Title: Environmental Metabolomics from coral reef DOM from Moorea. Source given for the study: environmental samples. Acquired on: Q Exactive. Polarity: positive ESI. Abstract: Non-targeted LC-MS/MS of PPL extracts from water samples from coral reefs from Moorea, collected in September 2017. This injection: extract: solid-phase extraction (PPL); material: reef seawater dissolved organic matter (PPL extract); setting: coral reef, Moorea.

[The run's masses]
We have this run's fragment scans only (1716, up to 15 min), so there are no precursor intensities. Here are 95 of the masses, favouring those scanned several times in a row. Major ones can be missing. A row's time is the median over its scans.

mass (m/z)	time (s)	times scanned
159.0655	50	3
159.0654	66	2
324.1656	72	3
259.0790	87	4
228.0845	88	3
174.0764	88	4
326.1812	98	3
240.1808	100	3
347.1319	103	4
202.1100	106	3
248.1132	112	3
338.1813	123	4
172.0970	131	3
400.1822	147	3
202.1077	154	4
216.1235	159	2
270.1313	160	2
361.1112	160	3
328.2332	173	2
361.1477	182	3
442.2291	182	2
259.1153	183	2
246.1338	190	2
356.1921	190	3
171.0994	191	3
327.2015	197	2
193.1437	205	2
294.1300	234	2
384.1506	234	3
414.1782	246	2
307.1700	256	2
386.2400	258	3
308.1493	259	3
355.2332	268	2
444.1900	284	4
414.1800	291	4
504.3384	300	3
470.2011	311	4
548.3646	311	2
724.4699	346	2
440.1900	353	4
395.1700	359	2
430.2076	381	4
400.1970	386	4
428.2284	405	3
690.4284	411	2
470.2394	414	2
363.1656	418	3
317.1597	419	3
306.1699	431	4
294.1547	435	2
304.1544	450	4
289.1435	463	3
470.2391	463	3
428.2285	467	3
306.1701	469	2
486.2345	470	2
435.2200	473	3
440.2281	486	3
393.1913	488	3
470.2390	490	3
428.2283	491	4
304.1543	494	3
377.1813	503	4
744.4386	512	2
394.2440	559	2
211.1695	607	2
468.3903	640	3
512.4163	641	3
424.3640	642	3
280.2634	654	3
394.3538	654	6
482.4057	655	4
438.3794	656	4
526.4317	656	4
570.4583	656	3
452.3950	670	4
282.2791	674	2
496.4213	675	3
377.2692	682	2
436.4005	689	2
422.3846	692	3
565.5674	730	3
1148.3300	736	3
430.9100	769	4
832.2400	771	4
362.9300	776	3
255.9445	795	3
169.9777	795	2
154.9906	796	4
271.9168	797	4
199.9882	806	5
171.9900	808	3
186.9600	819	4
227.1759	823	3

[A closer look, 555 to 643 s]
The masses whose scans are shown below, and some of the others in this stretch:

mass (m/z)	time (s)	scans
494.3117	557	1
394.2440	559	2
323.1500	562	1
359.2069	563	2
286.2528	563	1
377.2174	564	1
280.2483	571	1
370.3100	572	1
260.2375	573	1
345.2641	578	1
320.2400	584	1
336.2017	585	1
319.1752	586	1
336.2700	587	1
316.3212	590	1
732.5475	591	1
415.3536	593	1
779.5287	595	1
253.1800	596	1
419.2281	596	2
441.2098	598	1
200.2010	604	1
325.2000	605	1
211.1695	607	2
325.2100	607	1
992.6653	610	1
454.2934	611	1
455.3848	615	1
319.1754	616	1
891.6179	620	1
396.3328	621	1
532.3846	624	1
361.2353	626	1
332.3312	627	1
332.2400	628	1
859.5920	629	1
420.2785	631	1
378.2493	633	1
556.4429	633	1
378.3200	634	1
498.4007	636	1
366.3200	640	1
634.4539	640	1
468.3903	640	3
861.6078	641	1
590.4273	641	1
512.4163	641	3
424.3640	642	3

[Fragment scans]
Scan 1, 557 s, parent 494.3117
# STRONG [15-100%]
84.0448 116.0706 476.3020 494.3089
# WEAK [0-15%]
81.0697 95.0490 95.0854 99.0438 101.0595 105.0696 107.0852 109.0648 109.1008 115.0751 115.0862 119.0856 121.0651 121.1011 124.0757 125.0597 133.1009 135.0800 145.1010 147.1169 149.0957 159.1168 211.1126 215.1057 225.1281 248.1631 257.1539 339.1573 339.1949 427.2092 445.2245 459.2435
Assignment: Fragments: 476.3020 C27H42NO6+, 119.0856 C9H11+, 116.0706 C5H10NO2+, 84.0448 C4H6NO+. Composition C27H44NO7+; not identified further. Estimated probability 1.00.

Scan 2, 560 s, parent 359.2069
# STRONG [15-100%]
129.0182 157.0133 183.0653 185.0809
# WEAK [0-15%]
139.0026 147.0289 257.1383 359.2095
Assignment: Fragments: 257.1383 C13H21O5+, 185.0809 C9H13O4+, 183.0653 C9H11O4+, 157.0133 C6H5O5+, 147.0289 C5H7O5+, 129.0182 C5H5O4+. Composition C18H31O7+; not identified further. Estimated probability 1.00.

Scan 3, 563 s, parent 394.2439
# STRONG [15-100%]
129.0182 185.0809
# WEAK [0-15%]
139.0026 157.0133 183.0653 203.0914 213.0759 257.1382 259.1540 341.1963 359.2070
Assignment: Fragments: 259.1540 C13H23O5+, 185.0809 C9H13O4+, 129.0182 C5H5O4+. Ion C18H36NO8+, likely [M+NH4]+ of C18H32O8; structure open. Estimated probability 1.00.

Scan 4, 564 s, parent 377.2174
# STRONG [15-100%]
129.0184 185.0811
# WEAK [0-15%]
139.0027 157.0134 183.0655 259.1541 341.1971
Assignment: Appears at about the same time as scan 3, and the two masses fit one molecule, C18H32O8, as [M+NH4]+ there and [M+H]+ here. So this ion is probably C18H33O8+.

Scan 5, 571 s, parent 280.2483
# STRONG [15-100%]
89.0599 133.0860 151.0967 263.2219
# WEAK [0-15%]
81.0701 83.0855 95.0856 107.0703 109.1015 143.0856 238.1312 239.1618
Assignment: Assigned product ions: 263.2219 C14H31O4+, 151.0967 C6H15O4+, 95.0856 C7H11+. Ion C14H34NO4+, likely [M+NH4]+ of C14H30O4; structure open. Estimated probability 0.98.
Chance of each structure for C14H30O4 [M+NH4]+:
- 0.43 2-[2-(2-octoxyethoxy)ethoxy]ethanol, CCCCCCCCOCCOCCOCCO
- 0.57 something else

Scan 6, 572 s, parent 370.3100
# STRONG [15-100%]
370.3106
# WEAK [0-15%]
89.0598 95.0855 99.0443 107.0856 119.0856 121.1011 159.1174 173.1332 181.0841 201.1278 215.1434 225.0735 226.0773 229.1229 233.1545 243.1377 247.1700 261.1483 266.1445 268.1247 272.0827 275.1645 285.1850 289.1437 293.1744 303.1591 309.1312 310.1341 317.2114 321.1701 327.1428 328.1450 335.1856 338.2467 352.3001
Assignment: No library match. No confident formula. Precursor loses H2O to 352.3001. By mass alone: 159.1174 C12H15+, 121.1011 C9H13+, 119.0856 C9H11+, 99.0443 C5H7O2+, 89.0598 C4H9O2+.

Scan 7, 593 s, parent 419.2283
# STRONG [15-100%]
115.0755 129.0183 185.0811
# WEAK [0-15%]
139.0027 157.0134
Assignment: Fragment formulas: 129.0183 C5H5O4+, 115.0755 C6H11O2+. Tentatively CCCCOC(=O)COC(=O)CC(O)(CC(=O)OCCCC)C(=O)OCCCC or a related isomer (C20H34O9, [M+H]+). Estimated probability 0.51.

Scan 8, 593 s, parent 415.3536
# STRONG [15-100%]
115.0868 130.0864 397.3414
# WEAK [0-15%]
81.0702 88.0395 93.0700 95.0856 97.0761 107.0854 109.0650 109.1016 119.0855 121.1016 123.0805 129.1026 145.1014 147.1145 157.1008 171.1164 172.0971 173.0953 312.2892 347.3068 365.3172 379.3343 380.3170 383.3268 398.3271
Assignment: Assigned ions: 383.3268 C22H43N2O3+, 130.0864 C6H12NO2+, 115.0868 C5H11N2O+. Ion C23H47N2O4+, likely [M+H]+ of C23H46N2O4; structure open. Estimated probability 0.94.
Chance of each structure for C23H46N2O4 [M+H]+:
- 0.11 3-hydroxyoctadecanoyl ornithine, CCCCCCCCCCCCCCCC(O)CC(=O)NC(CCCN)C(=O)O
- 0.89 something else

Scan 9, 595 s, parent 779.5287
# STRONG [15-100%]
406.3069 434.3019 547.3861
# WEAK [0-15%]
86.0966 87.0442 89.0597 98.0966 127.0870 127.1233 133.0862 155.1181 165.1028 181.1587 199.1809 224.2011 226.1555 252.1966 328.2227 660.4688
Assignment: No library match. No confident formula. By mass alone: 155.1181 C8H15N2O+, 133.0862 C6H13O3+, 98.0966 C6H12N+, 89.0597 C4H9O2+, 86.0966 C5H12N+.

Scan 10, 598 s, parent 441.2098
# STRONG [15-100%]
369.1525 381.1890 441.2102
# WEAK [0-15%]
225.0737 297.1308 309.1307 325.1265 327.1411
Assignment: Elutes with scan 7, and the two masses fit one molecule, C20H34O9, as [M+H]+ there and [M+Na]+ here. That would make the ion C20H34NaO9+.

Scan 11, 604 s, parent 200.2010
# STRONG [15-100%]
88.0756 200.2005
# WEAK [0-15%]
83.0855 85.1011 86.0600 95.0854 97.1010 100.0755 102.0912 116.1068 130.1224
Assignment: Likely Dodecanamide, CCCCCCCCCCCC(N)=O or a close isomer (C12H25NO, [M+H]+). Estimated probability 0.82. Likely class: Fatty Acyls.

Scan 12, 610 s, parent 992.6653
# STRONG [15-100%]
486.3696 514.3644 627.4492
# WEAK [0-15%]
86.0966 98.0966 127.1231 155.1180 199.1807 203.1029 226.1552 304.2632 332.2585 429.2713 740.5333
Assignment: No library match. No confident formula. By mass alone: 155.1180 C8H15N2O+, 98.0966 C6H12N+, 86.0966 C5H12N+.

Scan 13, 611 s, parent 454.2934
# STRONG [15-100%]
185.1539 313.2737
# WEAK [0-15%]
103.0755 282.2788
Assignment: Fragment formulas: 313.2737 C19H37O3+, 185.1539 C11H21O2+, 103.0755 C5H11O2+. Composition C21H45NO7P+; not identified further. Estimated probability 1.00.

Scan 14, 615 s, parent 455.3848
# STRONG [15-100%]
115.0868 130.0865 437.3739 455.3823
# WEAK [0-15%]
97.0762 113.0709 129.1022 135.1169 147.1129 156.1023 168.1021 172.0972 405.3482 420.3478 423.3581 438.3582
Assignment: Assigned product ions: 438.3582 C26H48NO4+, 437.3739 C26H49N2O3+, 423.3581 C25H47N2O3+, 405.3482 C25H45N2O2+, 130.0865 C6H12NO2+, 115.0868 C5H11N2O+. Ion C26H51N2O4+, likely [M+H]+ of C26H50N2O4; structure open. Estimated probability 0.96.

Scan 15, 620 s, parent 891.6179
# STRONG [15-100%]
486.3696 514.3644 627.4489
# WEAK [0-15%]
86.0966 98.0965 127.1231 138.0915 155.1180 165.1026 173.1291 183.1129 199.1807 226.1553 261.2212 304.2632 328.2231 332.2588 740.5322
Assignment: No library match. No confident formula. By mass alone: 155.1180 C8H15N2O+, 98.0965 C6H12N+, 86.0966 C5H12N+.

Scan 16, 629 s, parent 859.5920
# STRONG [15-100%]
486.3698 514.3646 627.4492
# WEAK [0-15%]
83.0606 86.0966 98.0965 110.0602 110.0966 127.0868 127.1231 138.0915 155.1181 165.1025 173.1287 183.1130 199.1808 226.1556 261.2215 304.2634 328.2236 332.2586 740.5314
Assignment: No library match. No confident formula. By mass alone: 155.1181 C8H15N2O+, 127.1231 C7H15N2+, 98.0965 C6H12N+, 86.0966 C5H12N+.

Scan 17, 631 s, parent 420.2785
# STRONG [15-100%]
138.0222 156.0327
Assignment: Ion C21H42NO5S+, likely [M+H]+ of C21H41NO5S; structure open. Estimated probability 0.98.
Chance of each structure for C21H41NO5S [M+H]+:
- 0.14 CCCCCCCCC=CCCCCCCCC(=O)NCC(O)CS(=O)(=O)O (in silico)
- 0.86 something else

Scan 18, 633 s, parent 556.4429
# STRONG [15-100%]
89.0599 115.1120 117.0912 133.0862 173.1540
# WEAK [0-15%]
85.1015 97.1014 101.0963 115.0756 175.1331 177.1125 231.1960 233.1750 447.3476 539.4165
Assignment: Assigned product ions: 173.1540 C10H21O2+, 117.0912 C6H13O2+, 115.1120 C7H15O+, 89.0599 C4H9O2+. Ion C28H62NO9+, likely [M+NH4]+ of C28H58O9; structure open. Estimated probability 0.98.
Chance of each structure for C28H58O9 [M+NH4]+:
- 0.26 CCCCOCC(C)OCC(C)OCC(C)OCC(C)OCC(C)OCC(C)OCC(C)OCC(C)O
- 0.06 CCCCOC(C)COC(C)COC(C)COC(C)COC(C)COC(C)COC(C)COC(C)CO
- 0.68 something else

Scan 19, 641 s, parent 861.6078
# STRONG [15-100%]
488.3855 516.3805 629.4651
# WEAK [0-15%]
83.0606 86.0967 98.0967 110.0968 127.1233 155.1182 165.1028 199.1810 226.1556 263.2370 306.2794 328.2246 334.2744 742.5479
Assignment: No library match. No confident formula. By mass alone: 155.1182 C8H15N2O+, 98.0967 C6H12N+, 86.0967 C5H12N+.

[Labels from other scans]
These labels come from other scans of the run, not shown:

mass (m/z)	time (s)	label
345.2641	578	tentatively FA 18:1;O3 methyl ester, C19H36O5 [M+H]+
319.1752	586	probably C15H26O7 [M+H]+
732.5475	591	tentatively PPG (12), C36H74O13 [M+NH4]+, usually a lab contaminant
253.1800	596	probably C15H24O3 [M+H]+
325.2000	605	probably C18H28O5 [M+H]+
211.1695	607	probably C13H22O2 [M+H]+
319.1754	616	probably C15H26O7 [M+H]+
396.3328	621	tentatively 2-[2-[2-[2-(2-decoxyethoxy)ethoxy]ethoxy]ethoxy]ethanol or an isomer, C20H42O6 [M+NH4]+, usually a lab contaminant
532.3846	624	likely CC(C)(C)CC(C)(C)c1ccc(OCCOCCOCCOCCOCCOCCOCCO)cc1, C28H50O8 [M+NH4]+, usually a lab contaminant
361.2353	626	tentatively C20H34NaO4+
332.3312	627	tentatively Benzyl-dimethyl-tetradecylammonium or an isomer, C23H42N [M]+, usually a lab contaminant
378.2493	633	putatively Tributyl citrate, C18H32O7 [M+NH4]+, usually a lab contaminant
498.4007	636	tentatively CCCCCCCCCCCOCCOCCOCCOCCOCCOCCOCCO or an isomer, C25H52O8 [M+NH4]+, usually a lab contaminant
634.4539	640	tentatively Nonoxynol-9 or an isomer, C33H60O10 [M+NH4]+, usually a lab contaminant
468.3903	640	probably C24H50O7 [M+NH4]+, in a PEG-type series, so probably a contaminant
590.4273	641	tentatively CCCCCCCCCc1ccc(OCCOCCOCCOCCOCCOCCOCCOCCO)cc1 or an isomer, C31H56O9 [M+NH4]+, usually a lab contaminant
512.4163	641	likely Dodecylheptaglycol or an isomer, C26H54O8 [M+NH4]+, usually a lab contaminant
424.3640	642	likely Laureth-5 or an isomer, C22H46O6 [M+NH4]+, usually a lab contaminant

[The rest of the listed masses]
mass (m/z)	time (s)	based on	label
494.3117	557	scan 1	C27H44NO7+
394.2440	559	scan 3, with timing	probably [M+NH4]+ of the molecule that gives 377.2174 (C18H32O8)
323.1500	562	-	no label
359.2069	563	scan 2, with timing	probably [M+H-H2O]+ of the molecule that gives 377.2174 (C18H32O8)
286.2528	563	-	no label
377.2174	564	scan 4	probably C18H32O8 [M+H]+
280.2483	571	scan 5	probably C14H30O4 [M+NH4]+
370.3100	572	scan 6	no label
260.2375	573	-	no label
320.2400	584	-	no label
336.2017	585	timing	probably [M+NH4]+ of the molecule that gives 319.1752 (C15H26O7)
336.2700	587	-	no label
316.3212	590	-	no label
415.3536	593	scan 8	probably C23H46N2O4 [M+H]+
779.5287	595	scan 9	no label
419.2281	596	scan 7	tentatively CCCCOC(=O)COC(=O)CC(O)(CC(=O)OCCCC)C(=O)OCCCC or an isomer, C20H34O9 [M+H]+, usually a lab contaminant
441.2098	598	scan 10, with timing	probably [M+Na]+ of the molecule that gives 419.2281 (C20H34O9), usually a lab contaminant
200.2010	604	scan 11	likely Dodecanamide or an isomer, C12H25NO [M+H]+, usually a lab contaminant
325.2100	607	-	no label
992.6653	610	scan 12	no label
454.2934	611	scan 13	C21H45NO7P+
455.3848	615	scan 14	probably C26H50N2O4 [M+H]+
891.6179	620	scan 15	no label
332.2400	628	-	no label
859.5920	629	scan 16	no label
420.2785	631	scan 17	probably C21H41NO5S [M+H]+
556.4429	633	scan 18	probably C28H58O9 [M+NH4]+, in a PEG-type series, so probably a contaminant
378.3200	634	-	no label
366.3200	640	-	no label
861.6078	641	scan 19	no label

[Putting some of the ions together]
- At 564 s, 3 masses probably come from one molecule, C18H32O8: 377.2174 [M+H]+, 394.2440 [M+NH4]+ and 359.2069 [M+H-H2O]+.
- At 586 s, 2 masses probably come from one molecule, C15H26O7: 319.1752 [M+H]+ and 336.2017 [M+NH4]+.
- At 596 s, 2 masses probably come from one molecule, tentatively CCCCOC(=O)COC(=O)CC(O)(CC(=O)OCCCC)C(=O)OCCCC or an isomer (C20H34O9), usually a lab contaminant: 419.2281 [M+H]+ and 441.2098 [M+Na]+.